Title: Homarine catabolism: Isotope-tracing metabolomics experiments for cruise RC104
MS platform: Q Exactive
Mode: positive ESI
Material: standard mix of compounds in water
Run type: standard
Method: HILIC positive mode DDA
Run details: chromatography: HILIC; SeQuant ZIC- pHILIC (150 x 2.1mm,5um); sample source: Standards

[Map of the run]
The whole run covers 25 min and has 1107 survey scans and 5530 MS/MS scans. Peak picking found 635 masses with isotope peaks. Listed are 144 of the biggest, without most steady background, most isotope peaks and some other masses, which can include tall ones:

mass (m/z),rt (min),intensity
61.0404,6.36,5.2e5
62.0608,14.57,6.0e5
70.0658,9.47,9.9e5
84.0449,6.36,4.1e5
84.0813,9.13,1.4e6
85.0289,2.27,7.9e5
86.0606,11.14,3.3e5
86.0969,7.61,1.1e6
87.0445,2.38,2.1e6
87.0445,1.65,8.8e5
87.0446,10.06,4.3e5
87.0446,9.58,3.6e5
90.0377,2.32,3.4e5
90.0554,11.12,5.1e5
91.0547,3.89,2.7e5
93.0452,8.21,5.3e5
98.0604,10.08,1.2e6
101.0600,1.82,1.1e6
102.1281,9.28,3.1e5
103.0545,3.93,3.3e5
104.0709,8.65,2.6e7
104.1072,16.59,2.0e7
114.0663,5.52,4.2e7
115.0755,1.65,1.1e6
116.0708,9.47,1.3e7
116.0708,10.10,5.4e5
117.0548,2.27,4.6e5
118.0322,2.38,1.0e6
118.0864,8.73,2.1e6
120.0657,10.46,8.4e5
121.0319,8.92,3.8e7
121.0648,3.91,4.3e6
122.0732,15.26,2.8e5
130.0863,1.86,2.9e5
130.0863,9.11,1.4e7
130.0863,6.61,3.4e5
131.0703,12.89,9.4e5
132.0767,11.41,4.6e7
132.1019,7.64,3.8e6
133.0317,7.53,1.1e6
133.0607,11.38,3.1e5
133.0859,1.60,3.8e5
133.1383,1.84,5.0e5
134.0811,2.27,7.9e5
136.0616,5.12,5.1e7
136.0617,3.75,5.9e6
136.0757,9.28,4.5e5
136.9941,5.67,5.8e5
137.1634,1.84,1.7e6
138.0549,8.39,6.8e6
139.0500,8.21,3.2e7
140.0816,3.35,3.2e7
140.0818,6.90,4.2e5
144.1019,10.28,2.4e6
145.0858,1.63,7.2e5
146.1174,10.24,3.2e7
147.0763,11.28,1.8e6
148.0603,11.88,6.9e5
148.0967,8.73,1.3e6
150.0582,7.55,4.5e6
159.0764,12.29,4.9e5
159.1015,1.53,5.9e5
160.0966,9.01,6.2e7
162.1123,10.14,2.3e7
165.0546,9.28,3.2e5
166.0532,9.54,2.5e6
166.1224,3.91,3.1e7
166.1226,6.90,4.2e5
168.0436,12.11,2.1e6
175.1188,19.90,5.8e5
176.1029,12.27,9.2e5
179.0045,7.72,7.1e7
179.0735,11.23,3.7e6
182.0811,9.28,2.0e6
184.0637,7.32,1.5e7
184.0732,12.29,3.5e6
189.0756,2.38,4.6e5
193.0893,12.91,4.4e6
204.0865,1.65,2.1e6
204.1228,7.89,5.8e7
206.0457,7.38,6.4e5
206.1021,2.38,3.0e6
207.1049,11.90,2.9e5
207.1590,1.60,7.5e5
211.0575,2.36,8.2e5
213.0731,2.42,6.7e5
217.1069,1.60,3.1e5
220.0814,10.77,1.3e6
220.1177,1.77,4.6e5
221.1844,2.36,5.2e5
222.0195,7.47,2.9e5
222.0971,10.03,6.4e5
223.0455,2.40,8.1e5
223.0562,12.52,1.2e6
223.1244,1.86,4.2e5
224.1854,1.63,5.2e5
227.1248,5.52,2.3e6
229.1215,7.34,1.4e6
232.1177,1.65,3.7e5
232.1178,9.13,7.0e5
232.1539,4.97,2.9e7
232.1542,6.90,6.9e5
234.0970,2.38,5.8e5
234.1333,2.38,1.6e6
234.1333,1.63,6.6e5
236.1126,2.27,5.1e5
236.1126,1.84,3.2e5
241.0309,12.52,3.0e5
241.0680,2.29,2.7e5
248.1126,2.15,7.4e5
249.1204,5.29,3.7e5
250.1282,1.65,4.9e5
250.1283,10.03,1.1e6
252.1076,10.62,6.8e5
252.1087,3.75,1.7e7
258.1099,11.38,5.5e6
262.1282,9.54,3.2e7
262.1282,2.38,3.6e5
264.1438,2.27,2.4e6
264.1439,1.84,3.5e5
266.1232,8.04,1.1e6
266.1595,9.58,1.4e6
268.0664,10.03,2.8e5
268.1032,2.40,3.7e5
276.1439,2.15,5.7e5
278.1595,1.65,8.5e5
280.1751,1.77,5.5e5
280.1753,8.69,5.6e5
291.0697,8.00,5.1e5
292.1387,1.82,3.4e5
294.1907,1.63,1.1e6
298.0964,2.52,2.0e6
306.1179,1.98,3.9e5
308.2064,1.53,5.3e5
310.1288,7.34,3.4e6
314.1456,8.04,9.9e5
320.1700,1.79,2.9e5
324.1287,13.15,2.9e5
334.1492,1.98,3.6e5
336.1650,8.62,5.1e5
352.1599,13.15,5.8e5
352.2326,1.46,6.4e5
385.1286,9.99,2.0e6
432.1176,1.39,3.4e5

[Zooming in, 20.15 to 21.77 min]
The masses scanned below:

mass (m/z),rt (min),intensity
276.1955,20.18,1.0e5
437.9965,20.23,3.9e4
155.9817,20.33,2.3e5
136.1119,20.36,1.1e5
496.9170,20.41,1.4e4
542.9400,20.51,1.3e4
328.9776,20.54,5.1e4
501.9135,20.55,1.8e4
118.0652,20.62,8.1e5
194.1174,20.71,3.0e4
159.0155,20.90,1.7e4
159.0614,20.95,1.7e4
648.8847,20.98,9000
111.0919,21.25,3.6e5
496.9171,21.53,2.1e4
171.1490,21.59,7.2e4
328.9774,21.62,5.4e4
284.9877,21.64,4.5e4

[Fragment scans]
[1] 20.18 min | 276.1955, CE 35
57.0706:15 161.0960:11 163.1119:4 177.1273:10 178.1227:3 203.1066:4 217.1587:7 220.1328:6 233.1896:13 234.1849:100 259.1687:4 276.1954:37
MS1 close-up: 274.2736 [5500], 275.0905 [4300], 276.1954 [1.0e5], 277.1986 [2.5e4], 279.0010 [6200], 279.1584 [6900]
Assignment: Mass differences fit C2H2O to 234.1849, HNCO to 233.1896. Assigned ions: 217.1587 C15H21O+, 203.1066 C13H15O2+, 177.1273 C12H17O+, 161.0960 C11H13O+, 57.0706 C4H9+. The ion is C17H26NO2+.

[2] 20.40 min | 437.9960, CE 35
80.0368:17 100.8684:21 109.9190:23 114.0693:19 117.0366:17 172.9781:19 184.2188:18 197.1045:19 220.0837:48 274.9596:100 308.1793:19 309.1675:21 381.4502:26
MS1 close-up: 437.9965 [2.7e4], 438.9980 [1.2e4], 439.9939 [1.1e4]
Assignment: Reads as inorganic or metal-containing ion. This scan alone may not settle the call. (p = 0.78)

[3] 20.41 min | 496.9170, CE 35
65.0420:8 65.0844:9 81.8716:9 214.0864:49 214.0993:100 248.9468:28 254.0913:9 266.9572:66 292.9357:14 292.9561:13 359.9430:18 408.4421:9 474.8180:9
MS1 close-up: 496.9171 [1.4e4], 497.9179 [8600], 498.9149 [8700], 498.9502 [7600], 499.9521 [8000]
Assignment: Reads as inorganic or metal-containing ion. This scan alone may not settle the call. (p = 0.78)

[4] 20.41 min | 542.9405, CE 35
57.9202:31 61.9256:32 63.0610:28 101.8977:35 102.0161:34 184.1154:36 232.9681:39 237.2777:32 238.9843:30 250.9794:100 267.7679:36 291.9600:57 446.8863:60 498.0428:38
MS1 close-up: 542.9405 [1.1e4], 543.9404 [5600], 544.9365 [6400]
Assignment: Reads as inorganic or metal-containing ion. (p = 0.65)

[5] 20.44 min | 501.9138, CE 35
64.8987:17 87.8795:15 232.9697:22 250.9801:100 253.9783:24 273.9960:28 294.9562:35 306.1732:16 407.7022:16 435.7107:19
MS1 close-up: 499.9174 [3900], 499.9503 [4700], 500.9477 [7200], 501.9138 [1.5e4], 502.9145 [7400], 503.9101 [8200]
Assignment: Reads as inorganic or metal-containing ion. (p = 0.80)

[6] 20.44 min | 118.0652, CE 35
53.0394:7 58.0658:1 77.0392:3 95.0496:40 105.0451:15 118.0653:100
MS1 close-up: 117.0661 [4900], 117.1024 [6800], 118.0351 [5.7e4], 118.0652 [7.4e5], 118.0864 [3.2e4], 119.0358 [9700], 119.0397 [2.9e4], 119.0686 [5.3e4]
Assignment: Ion formula probably C8H8N+.

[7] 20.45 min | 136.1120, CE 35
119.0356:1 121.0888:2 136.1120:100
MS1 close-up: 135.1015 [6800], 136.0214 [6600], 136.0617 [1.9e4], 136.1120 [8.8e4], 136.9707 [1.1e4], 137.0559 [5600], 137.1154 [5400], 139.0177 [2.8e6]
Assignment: The ion is C9H14N+. This scan alone may not settle the call. (p = 0.98)

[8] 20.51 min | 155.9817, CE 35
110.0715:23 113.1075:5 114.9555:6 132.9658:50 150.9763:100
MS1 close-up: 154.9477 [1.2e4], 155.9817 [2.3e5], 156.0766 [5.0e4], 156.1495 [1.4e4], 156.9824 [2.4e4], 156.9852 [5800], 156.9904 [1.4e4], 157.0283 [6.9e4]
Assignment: Reads as inorganic or metal-containing ion. (p = 0.80)

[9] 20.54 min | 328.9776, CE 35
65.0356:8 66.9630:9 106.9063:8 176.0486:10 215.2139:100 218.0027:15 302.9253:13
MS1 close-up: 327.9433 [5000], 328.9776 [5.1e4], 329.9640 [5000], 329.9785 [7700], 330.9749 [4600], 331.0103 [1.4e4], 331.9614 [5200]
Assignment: Reads as inorganic or metal-containing ion. This scan alone may not settle the call. (p = 0.78)

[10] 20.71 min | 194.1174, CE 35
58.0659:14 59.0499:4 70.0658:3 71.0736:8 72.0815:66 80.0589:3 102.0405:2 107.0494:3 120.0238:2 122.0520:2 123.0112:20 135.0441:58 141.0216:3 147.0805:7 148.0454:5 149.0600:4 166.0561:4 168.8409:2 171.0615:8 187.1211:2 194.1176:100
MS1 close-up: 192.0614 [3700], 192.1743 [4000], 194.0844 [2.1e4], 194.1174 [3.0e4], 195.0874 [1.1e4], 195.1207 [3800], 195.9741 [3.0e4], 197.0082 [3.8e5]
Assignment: Mass differences fit C3H9N to 135.0441. Likely formula C11H15NO2 ([M+H]+, ion C11H16NO2+). (p = 0.74)

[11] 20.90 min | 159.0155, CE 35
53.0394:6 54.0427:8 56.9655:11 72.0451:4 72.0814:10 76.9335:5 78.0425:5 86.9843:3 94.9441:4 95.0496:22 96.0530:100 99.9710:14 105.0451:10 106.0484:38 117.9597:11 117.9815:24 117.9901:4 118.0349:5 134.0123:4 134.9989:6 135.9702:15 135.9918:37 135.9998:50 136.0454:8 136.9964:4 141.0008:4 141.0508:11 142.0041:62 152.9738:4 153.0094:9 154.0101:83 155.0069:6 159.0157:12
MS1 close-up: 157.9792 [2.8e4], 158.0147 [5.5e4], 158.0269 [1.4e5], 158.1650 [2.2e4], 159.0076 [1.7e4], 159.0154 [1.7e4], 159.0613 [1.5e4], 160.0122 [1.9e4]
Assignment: No confident formula. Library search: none. The spectrum may be mixed.

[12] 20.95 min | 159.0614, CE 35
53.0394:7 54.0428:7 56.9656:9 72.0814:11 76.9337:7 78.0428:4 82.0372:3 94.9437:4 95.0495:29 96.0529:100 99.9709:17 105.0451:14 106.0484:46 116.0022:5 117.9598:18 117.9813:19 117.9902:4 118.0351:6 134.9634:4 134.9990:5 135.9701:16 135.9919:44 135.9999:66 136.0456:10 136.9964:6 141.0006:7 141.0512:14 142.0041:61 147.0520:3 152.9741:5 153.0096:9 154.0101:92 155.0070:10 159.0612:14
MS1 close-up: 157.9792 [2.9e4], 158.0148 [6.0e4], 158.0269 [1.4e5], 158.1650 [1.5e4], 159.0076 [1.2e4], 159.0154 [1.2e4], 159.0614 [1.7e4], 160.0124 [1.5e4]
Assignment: Likely magnesium adduct ion: MgC4H11N2O3+. (p = 0.65) The spectrum may be mixed.

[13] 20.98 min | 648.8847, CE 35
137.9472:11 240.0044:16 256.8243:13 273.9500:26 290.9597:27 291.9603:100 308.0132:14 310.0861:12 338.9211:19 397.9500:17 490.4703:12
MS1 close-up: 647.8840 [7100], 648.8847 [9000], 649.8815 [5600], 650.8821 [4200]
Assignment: Reads as inorganic or metal-containing ion. (p = 0.65)

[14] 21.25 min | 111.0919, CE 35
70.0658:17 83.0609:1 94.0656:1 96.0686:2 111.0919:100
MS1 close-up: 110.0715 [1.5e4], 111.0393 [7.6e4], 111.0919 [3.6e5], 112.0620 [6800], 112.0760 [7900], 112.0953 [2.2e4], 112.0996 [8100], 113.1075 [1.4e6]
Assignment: The ion is C6H11N2+. (p = 0.99)

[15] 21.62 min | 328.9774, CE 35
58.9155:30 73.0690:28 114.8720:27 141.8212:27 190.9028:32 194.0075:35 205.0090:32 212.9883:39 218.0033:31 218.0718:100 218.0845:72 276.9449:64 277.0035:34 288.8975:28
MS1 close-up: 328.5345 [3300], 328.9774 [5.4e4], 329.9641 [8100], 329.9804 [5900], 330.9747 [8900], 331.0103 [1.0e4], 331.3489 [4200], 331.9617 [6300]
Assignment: Reads as inorganic or metal-containing ion. This scan alone may not settle the call. (p = 0.78)

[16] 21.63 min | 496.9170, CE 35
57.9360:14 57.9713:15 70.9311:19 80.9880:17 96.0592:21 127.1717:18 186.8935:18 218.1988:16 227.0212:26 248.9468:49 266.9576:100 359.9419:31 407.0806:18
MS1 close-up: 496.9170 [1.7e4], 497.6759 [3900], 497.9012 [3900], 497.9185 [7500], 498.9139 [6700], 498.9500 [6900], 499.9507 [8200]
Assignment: Reads as inorganic or metal-containing ion. (p = 0.65)

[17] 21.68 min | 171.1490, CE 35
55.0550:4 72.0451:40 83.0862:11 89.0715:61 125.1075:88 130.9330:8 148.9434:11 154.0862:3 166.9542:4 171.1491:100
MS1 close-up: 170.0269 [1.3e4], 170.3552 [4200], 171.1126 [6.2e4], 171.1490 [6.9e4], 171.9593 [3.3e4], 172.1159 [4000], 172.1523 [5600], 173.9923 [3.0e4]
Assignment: Mass differences fit C2H6O to 125.1075. Likely formula C9H18N2O ([M+H]+, ion C9H19N2O+). This scan alone may not settle the call. (p = 0.90).
Candidates for C9H18N2O [M+H]+, with the chance of each:
  3-Cyclohexyl-1,1-dimethylurea, CN(C)C(=O)NC1CCCCC1 (14%)
  something else (86%)

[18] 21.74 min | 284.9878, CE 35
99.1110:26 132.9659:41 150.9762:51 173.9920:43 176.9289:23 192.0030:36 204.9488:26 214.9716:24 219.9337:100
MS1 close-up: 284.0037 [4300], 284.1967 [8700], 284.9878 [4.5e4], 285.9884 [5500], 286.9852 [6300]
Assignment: Reads as inorganic or metal-containing ion. (p = 0.65)

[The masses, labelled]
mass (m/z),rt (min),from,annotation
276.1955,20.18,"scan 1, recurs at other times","probably C17H26NO2+ (perhaps background, or a peak's tail)"
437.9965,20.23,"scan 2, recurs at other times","probably an inorganic or metal-containing ion (perhaps background, or a peak's tail)"
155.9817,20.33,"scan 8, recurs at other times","probably an inorganic or metal-containing ion (perhaps background, or a peak's tail)"
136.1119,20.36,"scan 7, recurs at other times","probably C9H14N+ (perhaps background, or a peak's tail)"
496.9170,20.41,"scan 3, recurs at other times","probably an inorganic or metal-containing ion (perhaps background, or a peak's tail)"
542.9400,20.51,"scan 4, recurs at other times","probably an inorganic or metal-containing ion (perhaps background, or a peak's tail)"
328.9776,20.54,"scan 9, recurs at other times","probably an inorganic or metal-containing ion (perhaps background, or a peak's tail)"
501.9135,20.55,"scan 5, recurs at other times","probably an inorganic or metal-containing ion (perhaps background, or a peak's tail)"
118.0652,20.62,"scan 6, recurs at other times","tentatively C8H8N+ (perhaps background, or a peak's tail)"
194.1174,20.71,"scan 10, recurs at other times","probably C11H15NO2 [M+H]+ (perhaps background, or a peak's tail)"
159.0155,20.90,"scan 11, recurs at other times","not assigned (perhaps background, or a peak's tail)"
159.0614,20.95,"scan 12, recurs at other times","probably a magnesium adduct ion (perhaps background, or a peak's tail)"
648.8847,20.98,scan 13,probably an inorganic or metal-containing ion
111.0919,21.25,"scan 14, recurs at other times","C6H11N2+ (perhaps background, or a peak's tail)"
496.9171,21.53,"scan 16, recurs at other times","probably an inorganic or metal-containing ion (perhaps background, or a peak's tail)"
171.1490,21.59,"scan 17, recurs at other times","probably C9H18N2O [M+H]+ (perhaps background, or a peak's tail)"
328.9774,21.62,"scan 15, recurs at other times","probably an inorganic or metal-containing ion (perhaps background, or a peak's tail)"
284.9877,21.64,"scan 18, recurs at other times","probably an inorganic or metal-containing ion (perhaps background, or a peak's tail)"